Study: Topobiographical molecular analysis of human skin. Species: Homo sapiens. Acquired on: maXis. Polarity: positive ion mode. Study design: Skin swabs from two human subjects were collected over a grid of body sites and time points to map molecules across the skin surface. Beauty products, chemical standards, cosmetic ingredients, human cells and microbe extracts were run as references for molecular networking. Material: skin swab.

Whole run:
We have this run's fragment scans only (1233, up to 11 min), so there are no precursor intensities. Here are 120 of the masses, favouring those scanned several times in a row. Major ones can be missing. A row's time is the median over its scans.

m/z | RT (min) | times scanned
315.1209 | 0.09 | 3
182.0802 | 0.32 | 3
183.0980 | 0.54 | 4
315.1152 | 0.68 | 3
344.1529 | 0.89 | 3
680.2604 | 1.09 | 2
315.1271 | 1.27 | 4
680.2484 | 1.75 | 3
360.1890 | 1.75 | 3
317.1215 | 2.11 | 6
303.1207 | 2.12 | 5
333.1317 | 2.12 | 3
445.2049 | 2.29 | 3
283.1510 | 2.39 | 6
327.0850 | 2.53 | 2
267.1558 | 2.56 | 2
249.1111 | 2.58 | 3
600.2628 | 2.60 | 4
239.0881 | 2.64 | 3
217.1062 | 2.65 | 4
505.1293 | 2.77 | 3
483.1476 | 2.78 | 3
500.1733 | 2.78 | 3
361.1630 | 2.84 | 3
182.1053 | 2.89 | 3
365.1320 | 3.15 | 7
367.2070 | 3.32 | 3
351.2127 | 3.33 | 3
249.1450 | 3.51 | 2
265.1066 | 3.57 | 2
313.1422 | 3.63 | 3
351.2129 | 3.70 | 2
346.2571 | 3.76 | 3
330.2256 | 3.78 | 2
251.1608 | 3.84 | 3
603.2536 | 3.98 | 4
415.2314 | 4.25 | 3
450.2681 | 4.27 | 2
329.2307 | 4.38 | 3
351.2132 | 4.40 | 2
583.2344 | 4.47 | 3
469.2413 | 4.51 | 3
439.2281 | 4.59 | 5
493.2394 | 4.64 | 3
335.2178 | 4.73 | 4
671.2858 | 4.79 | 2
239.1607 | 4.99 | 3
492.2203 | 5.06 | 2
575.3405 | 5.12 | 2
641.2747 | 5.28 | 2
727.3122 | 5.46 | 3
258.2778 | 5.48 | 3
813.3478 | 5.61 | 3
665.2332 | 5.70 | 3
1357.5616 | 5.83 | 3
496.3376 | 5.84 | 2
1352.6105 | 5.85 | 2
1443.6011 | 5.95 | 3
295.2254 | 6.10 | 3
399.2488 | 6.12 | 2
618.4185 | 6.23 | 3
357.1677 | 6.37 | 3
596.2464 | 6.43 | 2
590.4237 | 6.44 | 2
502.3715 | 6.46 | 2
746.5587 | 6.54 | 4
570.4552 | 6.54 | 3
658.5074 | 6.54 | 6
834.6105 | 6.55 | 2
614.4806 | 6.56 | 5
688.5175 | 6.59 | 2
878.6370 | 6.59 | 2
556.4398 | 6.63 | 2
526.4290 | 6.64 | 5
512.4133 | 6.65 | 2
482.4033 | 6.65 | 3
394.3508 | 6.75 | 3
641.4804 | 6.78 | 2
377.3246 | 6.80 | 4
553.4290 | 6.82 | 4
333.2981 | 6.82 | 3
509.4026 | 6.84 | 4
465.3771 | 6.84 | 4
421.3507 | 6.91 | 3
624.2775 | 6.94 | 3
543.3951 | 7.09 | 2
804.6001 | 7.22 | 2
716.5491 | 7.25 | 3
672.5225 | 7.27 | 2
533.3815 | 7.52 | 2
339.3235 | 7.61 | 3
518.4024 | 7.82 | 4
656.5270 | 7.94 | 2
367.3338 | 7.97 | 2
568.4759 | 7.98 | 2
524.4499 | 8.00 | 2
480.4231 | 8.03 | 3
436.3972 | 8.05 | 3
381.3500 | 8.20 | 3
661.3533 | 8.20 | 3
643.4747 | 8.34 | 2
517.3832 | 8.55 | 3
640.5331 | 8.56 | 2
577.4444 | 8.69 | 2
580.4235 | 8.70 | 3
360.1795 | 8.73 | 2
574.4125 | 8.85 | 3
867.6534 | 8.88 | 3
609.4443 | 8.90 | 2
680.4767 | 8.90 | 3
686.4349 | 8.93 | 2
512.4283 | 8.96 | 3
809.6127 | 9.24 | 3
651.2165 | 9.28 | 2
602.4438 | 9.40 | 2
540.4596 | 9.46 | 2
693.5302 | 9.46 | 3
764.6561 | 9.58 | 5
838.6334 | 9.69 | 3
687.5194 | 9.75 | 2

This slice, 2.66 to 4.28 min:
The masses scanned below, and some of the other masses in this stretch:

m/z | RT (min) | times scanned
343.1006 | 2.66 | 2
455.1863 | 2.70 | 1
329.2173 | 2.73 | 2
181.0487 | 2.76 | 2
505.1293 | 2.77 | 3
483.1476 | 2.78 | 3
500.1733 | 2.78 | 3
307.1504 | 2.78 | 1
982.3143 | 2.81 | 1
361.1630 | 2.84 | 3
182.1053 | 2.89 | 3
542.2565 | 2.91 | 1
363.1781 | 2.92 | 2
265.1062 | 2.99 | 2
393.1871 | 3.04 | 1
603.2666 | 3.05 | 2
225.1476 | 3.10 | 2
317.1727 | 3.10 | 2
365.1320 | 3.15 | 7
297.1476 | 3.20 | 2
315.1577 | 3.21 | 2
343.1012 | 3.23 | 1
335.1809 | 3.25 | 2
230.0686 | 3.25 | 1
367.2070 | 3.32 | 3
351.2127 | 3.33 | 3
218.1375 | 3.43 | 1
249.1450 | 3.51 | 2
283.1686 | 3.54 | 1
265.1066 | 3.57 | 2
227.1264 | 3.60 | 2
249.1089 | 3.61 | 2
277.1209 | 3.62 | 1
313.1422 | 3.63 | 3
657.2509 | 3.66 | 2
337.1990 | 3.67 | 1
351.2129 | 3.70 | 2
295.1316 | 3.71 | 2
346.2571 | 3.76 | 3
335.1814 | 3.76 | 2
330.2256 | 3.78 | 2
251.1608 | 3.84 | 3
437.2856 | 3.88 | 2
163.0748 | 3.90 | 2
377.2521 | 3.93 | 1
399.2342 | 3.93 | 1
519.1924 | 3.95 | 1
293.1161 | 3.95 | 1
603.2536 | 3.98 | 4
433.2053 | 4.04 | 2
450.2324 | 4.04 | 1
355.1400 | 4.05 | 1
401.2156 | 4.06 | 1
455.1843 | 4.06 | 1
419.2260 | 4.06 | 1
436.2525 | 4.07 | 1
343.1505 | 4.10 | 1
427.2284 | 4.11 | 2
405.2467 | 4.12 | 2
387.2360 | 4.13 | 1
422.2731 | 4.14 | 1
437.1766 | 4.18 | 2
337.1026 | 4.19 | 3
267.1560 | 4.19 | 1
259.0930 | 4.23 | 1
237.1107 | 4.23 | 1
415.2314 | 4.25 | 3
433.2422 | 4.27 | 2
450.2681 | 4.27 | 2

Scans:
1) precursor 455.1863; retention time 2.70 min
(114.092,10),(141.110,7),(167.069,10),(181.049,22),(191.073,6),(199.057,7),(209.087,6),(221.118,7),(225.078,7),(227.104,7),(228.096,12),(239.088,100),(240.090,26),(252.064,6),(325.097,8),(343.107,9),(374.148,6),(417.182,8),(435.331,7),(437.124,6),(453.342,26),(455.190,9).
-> Tentative composition C20H32NaO10+. This ion alone may not settle the call. Confidence 0.72.
Annotated peaks: 167.069 C9H11O3+ | 181.049 C9H9O4+ | 221.118 C13H17O3+ | 455.190 C20H32NaO10+ precursor

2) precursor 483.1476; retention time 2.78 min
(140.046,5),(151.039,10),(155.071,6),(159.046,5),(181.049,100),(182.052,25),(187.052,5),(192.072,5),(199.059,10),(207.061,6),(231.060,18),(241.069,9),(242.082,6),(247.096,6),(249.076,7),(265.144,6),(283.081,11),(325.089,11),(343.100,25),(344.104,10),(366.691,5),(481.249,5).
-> Tentatively 4-Hydroxy-2-methoxyphenol 1-O-(6-O-syringoyl)glucoside, COc1cc(O)ccc1OC1OC(COC(=O)c2cc(OC)c(O)c(OC)c2)C(O)C(O)C1O or a related isomer (C22H26O12, [M+H]+). Confidence 0.51. Likely class: Tannins.
Ranked candidates for C22H26O12 [M+H]+: 4-Hydroxy-2-methoxyphenol 1-O-(6-O-syringoyl)glucoside, COc1cc(O)ccc1OC1OC(COC(=O)c2cc(OC)c(O)c(OC)c2)C(O)C(O)C1O, p=20% | COc1cc(OC2OC(COC(=O)c3cc(OC)c(O)c(OC)c3)C(O)C(O)C2O)ccc1O, p=18% | something else, p=62%
Annotated peaks: 151.039 C8H7O3+ | 155.071 C8H11O3+ | 181.049 C9H9O4+ | 199.059 C9H11O5+ | 241.069 C11H13O6+ | 247.096 C14H15O4+ | 249.076 C13H13O5+ | 265.144 C15H21O4+ | 283.081 C13H15O7+ | 325.089 C15H17O8+ | 343.100 C15H19O9+

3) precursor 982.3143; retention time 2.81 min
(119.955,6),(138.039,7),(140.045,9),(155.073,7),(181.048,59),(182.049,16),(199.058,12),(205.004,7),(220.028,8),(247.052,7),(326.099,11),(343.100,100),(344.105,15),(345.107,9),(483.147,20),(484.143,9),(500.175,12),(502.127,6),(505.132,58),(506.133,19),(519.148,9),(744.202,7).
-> Comes out with scan 2, and the two masses fit one molecule, C22H26O12, as [M+H]+ there and [2M+NH4]+ here. The ion is then C44H56NO24+.
Annotated peaks: 138.039 C3H8NO5+ | 181.048 C9H9O4+ | 199.058 C9H11O5+ | 326.099 C18H16NO5+ | 343.100 C15H19O9+

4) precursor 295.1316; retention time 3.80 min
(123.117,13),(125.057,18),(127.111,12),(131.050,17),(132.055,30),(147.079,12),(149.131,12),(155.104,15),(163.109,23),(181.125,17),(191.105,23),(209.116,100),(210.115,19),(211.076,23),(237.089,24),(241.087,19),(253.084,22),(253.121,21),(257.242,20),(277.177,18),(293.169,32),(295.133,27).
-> Composition C19H19O3+; not identified further. A better scan would help confirm this.

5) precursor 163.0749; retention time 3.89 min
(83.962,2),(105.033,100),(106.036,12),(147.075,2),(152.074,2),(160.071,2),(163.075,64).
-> Composition C10H11O2+; not identified further. A better scan would help confirm this. Confidence 0.95.
Ranked candidates: Benzoylacetone, CC(=O)CC(=O)c1ccccc1 as [M+H]+, p=14% | Allyl benzoate, C=CCOC(=O)c1ccccc1 as [M+H]+, p=4% | 3-hydroxypropyl benzoate, O=C(OCCCO)c1ccccc1 as [M+H-H2O]+, p=3% | something else, p=79%
Annotated peaks: 105.033 C7H5O+ (loss of C3H6O) | 163.075 C10H11O2+ precursor

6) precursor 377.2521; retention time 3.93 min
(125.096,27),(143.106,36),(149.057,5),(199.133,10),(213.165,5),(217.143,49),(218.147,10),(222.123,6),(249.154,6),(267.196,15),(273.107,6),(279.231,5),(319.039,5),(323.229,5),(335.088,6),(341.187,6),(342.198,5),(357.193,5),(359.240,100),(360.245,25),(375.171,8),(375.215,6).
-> Tentative composition C19H37O7+.
Annotated peaks: 125.096 C8H13O+ | 143.106 C8H15O2+ | 149.057 C9H9O2+ | 199.133 C11H19O3+ | 213.165 C16H21+ | 217.143 C11H21O4+ | 267.196 C16H27O3+ | 279.231 C18H31O2+ | 359.240 C19H35O6+ (loss of H2O)

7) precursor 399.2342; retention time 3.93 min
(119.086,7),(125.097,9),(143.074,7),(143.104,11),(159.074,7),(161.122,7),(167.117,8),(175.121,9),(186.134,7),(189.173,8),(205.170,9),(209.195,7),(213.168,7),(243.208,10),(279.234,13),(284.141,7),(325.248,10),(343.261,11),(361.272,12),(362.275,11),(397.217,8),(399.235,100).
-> Composition C19H36NaO7+; not identified further. This ion alone may not settle the call.

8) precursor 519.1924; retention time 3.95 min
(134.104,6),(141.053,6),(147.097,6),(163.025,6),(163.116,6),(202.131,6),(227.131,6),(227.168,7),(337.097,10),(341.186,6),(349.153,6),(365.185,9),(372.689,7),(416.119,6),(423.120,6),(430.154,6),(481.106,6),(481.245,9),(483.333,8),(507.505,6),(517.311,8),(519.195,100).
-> Tentative composition C23H32N2NaO10+. This ion alone may not settle the call. Confidence 0.71.
Annotated peaks: 337.097 C13H18N2NaO7+ | 423.120 C18H24NaO10+ (loss of C5H8N2) | 519.195 C23H32N2NaO10+ precursor

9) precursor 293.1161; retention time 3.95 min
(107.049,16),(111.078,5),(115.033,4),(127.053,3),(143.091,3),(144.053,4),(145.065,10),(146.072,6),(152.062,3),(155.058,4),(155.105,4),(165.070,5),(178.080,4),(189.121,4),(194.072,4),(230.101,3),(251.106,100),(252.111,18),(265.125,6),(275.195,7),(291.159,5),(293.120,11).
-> Tentative composition C19H17O3+. Confidence 0.84.
Annotated peaks: 107.049 C7H7O+ | 111.078 C7H11O+ | 145.065 C10H9O+ | 165.070 C13H9+ | 251.106 C17H15O2+ (loss of C2H2O)

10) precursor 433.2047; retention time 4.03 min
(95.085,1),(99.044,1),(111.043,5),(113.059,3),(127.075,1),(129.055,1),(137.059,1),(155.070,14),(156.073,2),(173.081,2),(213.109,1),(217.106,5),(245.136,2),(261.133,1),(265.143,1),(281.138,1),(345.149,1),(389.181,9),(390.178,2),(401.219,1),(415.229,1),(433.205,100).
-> Ion C20H33O10+, likely [M+H]+ of C20H32O10; structure open. Confidence 0.71.
Ranked candidates for C20H32O10 [M+H]+: 1,4,7,14,17,20-hexaoxacyclohexacosane-8,13,21,26-tetrone, O=C1CCCCC(=O)OCCOCCOC(=O)CCCCC(=O)OCCOCCO1, p=49% | something else, p=51%
Annotated peaks: 95.085 C7H11+ | 99.044 C5H7O2+ | 111.043 C6H7O2+ | 113.059 C6H9O2+ | 127.075 C7H11O2+ | 129.055 C6H9O3+ | 137.059 C8H9O2+ | 155.070 C8H11O3+ | 173.081 C8H13O4+ | 213.109 C11H17O4+ | 217.106 C10H17O5+ | 245.136 C12H21O5+ | 261.133 C12H21O6+ | 265.143 C15H21O4+ | 281.138 C15H21O5+ | 345.149 C16H25O8+ (loss of C4H8O2) | 389.181 C18H29O9+ (loss of C2H4O) | 433.205 C20H33O10+ precursor

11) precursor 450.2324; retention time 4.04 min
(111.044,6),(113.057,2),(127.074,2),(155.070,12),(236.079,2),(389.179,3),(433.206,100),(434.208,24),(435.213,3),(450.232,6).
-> Appears at about the same time as scan 10, and together they fit one molecule, C20H32O10, as [M+H]+ there and [M+NH4]+ here. Likely 1,4,7,14,17,20-hexaoxacyclohexacosane-8,13,21,26-tetrone, O=C1CCCCC(=O)OCCOCCOC(=O)CCCCC(=O)OCCOCCO1 (C20H32O10, [M+NH4]+). Confidence 0.72. Likely class: Carboxylic acids and derivatives.
Ranked candidates for C20H32O10 [M+NH4]+: 1,4,7,14,17,20-hexaoxacyclohexacosane-8,13,21,26-tetrone, O=C1CCCCC(=O)OCCOCCOC(=O)CCCCC(=O)OCCOCCO1, p=72% | something else, p=28%
Annotated peaks: 111.044 C6H7O2+ | 155.070 C8H11O3+ | 433.206 C20H33O10+ (loss of NH3) | 450.232 C20H36NO10+ precursor

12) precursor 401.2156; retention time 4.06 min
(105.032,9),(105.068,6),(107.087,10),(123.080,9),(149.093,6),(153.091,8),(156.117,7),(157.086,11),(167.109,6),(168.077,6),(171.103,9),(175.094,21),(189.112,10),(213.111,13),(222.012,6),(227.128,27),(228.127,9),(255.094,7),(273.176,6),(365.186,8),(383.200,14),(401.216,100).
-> Tentative composition C20H33O8+. A better scan would help confirm this.

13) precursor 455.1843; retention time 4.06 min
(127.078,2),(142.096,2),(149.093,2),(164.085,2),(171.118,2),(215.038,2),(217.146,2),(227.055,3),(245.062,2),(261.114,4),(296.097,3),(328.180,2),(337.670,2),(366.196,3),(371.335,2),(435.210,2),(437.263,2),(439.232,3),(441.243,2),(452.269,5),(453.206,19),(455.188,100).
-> Appears at about the same time as scan 11, and the two masses fit one molecule, C20H32O10, as [M+NH4]+ there and [M+Na]+ here. That would make the ion C20H32NaO10+.

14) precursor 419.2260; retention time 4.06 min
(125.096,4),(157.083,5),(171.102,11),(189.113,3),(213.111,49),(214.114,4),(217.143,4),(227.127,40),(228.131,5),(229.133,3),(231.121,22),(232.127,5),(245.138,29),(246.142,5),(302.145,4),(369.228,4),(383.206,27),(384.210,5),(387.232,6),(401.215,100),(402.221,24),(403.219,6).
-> Tentative composition C20H35O9+.
Annotated peaks: 125.096 C8H13O+ | 171.102 C9H15O3+ | 213.111 C11H17O4+ | 227.127 C12H19O4+ | 231.121 C11H19O5+ | 245.138 C12H21O5+ | 383.206 C20H31O7+ (loss of 2 H2O) | 401.215 C20H33O8+ (loss of H2O)

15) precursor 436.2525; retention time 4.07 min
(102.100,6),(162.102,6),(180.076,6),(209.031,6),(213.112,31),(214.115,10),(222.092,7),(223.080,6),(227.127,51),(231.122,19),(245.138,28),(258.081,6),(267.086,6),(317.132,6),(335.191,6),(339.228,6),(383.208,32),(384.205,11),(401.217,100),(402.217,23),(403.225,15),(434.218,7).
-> Tentative composition C20H38NO9+.
Annotated peaks: 213.112 C11H17O4+ | 222.092 C15H12NO+ | 223.080 C8H15O7+ | 227.127 C12H19O4+ | 231.122 C11H19O5+ | 245.138 C12H21O5+ | 258.081 C7H16NO9+ | 383.208 C20H31O7+ (loss of 2 H2O + NH3) | 401.217 C20H33O8+ (loss of H2O + NH3)

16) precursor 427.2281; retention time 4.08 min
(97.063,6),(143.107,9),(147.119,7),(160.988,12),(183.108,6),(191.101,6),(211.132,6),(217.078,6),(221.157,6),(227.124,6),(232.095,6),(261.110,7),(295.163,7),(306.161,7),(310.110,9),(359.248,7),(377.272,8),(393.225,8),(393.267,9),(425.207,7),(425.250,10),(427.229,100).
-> Composition C20H36NaO8+; not identified further. This ion alone may not settle the call.

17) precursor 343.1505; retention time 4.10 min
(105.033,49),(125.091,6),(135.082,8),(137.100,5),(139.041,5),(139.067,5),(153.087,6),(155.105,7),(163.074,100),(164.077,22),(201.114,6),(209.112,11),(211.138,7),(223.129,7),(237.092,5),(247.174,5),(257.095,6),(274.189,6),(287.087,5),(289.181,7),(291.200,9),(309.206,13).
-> Tentatively Di(propylene glycol) dibenzoate, CC(COCC(C)OC(=O)c1ccccc1)OC(=O)c1ccccc1 or a related isomer (C20H22O5, [M+H]+). A better scan would help confirm this. Confidence 0.59.
Ranked candidates for C20H22O5 [M+H]+: Di(propylene glycol) dibenzoate, CC(COCC(C)OC(=O)c1ccccc1)OC(=O)c1ccccc1, p=34% | 2-(2-benzoyloxypropoxy)propyl benzoate, CC(COC(=O)c1ccccc1)OCC(C)OC(=O)c1ccccc1, p=18% | 3-(3-benzoyloxypropoxy)propyl benzoate, O=C(OCCCOCCCOC(=O)c1ccccc1)c1ccccc1, p=10% | something else, p=38%
Annotated peaks: 105.033 C7H5O+ | 155.105 C9H15O2+ | 163.074 C10H11O2+ | 223.129 C13H19O3+ | 237.092 C16H13O2+ | 257.095 C19H13O+ | 287.087 C16H15O5+ (loss of C4H8)

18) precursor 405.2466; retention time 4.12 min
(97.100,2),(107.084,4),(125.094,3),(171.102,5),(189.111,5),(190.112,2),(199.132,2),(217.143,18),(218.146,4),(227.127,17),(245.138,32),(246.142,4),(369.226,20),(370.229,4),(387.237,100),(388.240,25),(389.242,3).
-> Tentative composition C20H37O8+.
Annotated peaks: 107.084 C8H11+ | 171.102 C9H15O3+ | 189.111 C9H17O4+ | 217.143 C11H21O4+ | 227.127 C12H19O4+ | 245.138 C12H21O5+ | 369.226 C20H33O6+ (loss of 2 H2O) | 387.237 C20H35O7+ (loss of H2O)

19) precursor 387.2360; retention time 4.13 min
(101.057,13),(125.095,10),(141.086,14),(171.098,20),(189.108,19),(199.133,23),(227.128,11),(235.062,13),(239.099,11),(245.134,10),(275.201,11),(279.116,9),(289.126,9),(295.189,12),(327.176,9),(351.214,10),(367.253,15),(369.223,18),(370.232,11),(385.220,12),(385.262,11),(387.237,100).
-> Composition C20H35O7+; not identified further. This ion alone may not settle the call.

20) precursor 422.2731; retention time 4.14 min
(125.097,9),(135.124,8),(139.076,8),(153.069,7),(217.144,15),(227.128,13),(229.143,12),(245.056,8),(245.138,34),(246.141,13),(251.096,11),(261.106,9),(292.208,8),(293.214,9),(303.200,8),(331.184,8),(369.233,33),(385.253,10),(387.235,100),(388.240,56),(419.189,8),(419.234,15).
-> Tentative composition C21H38F2NO5+. A better scan would help confirm this. Confidence 0.69.
Annotated peaks: 125.097 C8H13O+ | 217.144 C11H21O4+ | 229.143 C12H21O4+ | 245.138 C12H21O5+ | 387.235 C21H33F2O4+ (loss of H2O + NH3)

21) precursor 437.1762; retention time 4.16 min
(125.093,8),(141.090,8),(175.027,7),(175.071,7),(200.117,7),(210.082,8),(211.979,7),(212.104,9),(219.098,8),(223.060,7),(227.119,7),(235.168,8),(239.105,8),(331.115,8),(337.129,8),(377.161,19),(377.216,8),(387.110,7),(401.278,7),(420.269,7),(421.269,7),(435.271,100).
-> Tentative composition C20H30NaO9+. A better scan would help confirm this.

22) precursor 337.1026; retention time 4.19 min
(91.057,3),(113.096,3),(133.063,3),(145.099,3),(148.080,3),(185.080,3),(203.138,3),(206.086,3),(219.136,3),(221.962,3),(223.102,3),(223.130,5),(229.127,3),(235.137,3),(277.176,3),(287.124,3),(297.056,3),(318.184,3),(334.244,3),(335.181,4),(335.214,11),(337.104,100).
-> Tentative composition C18H18NaO5+. This ion alone may not settle the call.

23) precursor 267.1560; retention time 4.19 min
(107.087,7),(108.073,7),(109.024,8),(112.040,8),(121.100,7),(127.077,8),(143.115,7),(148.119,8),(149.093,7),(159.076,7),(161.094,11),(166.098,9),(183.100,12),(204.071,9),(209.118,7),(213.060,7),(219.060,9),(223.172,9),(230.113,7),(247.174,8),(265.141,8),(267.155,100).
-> Tentative composition C15H23O4+. A better scan would help confirm this.

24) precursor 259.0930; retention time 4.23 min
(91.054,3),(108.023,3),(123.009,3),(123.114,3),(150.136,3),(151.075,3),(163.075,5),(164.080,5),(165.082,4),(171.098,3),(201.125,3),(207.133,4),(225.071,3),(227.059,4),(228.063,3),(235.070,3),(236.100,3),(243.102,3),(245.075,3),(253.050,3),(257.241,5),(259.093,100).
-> Tentative composition C13H16NaO4+. This ion alone may not settle the call.

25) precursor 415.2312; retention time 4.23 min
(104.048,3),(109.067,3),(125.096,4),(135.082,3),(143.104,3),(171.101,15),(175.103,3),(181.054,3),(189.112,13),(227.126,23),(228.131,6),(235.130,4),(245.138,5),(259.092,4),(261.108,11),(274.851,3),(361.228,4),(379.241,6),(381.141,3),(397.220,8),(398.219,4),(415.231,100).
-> Tentative composition C21H35O8+.
Annotated peaks: 125.096 C8H13O+ | 171.101 C9H15O3+ | 189.112 C9H17O4+ | 227.126 C12H19O4+ | 235.130 C14H19O3+ | 245.138 C12H21O5+ | 397.220 C21H33O7+ (loss of H2O) | 415.231 C21H35O8+ precursor

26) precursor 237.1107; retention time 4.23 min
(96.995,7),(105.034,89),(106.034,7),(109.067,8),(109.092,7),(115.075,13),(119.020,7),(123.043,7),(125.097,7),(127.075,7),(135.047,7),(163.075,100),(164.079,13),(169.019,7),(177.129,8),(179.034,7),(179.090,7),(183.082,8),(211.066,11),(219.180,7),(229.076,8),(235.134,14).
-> Tentative composition C13H17O4+. Confidence 0.60.
Annotated peaks: 105.034 C7H5O+ | 115.075 C6H11O2+ | 123.043 C7H7O2+ | 127.075 C7H11O2+ | 163.075 C10H11O2+ (loss of C3H6O2) | 179.034 C9H7O4+ (loss of C4H10) | 183.082 C13H11O+ (loss of 3 H2O)

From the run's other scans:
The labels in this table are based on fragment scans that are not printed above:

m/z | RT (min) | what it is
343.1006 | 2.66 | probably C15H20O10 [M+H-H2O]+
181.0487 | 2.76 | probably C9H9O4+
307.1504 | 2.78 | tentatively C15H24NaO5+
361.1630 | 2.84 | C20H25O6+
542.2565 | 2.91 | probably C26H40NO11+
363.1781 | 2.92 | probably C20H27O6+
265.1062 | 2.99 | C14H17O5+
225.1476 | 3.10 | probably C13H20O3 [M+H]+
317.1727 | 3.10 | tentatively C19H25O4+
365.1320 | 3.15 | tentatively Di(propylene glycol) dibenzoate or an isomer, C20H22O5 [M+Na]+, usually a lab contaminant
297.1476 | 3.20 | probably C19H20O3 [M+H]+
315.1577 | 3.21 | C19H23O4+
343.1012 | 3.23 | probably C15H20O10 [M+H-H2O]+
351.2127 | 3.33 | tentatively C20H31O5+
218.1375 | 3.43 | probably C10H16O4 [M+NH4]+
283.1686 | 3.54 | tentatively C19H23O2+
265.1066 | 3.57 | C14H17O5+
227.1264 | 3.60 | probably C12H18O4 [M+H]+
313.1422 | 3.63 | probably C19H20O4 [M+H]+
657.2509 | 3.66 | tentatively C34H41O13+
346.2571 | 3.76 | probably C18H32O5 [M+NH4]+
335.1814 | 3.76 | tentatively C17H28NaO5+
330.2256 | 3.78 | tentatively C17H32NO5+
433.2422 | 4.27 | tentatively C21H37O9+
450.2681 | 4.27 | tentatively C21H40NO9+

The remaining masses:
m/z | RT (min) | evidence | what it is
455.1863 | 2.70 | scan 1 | tentatively C20H32NaO10+
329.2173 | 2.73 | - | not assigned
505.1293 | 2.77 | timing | probably [M+Na]+ of the molecule that gives 483.1476 (C22H26O12)
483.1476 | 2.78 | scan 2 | tentatively 4-Hydroxy-2-methoxyphenol 1-O-(6-O-syringoyl)glucoside or an isomer, C22H26O12 [M+H]+
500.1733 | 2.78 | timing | probably [M+NH4]+ of the molecule that gives 483.1476 (C22H26O12)
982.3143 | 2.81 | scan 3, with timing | probably [2M+NH4]+ of the molecule that gives 483.1476 (C22H26O12)
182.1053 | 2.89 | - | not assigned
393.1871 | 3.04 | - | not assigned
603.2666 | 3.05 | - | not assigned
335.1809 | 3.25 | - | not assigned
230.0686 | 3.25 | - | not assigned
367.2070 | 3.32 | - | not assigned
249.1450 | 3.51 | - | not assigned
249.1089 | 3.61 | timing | probably [M+Na]+ of the molecule that gives 227.1264 (C12H18O4)
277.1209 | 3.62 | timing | probably [M+H-2H2O]+ of the molecule that gives 313.1422 (C19H20O4)
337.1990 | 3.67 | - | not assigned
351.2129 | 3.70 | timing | probably [M+Na]+ of the molecule that gives 346.2571 (C18H32O5)
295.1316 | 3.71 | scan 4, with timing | probably [M+H-H2O]+ of the molecule that gives 313.1422 (C19H20O4)
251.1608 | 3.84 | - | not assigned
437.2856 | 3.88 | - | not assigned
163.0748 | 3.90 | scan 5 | probably C10H11O2+
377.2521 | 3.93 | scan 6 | tentatively C19H37O7+
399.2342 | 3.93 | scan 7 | probably C19H36NaO7+
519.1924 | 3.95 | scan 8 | tentatively C23H32N2NaO10+
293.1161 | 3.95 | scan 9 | tentatively C19H17O3+
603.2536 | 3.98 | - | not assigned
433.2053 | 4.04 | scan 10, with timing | probably [M+H]+ of the molecule that gives 450.2324 (C20H32O10), usually a lab contaminant
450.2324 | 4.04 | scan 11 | likely 1,4,7,14,17,20-hexaoxacyclohexacosane-8,13,21,26-tetrone, C20H32O10 [M+NH4]+, usually a lab contaminant
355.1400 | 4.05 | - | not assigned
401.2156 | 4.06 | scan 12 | tentatively C20H33O8+
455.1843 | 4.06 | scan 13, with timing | probably [M+Na]+ of the molecule that gives 450.2324 (C20H32O10), usually a lab contaminant
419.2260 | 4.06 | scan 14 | tentatively C20H35O9+
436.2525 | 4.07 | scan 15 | tentatively C20H38NO9+
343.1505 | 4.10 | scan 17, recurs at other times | tentatively Di(propylene glycol) dibenzoate or an isomer, C20H22O5 [M+H]+, usually a lab contaminant (perhaps background, or a peak's tail)
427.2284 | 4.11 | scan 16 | probably C20H36NaO8+
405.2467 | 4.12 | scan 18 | tentatively C20H37O8+
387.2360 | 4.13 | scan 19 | probably C20H35O7+
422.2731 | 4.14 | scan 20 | tentatively C21H38F2NO5+
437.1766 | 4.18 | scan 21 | tentatively C20H30NaO9+
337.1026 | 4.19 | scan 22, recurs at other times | tentatively C18H18NaO5+ (perhaps background, or a peak's tail)
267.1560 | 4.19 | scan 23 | tentatively C15H23O4+
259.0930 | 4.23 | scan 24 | tentatively C13H16NaO4+
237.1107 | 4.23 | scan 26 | tentatively C13H17O4+
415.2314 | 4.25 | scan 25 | tentatively C21H35O8+

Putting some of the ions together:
- At 2.78 min, 4 masses probably come from one molecule, tentatively 4-Hydroxy-2-methoxyphenol 1-O-(6-O-syringoyl)glucoside or an isomer (C22H26O12): 483.1476 [M+H]+, 505.1293 [M+Na]+, 500.1733 [M+NH4]+ and 982.3143 [2M+NH4]+.
- At 3.60 min, 2 masses probably come from one molecule, C12H18O4: 227.1264 [M+H]+ and 249.1089 [M+Na]+.
- At 3.63 min, 3 masses probably come from one molecule, C19H20O4: 313.1422 [M+H]+, 295.1316 [M+H-H2O]+ and 277.1209 [M+H-2H2O]+.
- At 3.76 min, 2 masses probably come from one molecule, C18H32O5: 346.2571 [M+NH4]+ and 351.2129 [M+Na]+.
- At 4.04 min, 3 masses probably come from one molecule, likely 1,4,7,14,17,20-hexaoxacyclohexacosane-8,13,21,26-tetrone (C20H32O10), usually a lab contaminant: 450.2324 [M+NH4]+, 433.2053 [M+H]+ and 455.1843 [M+Na]+.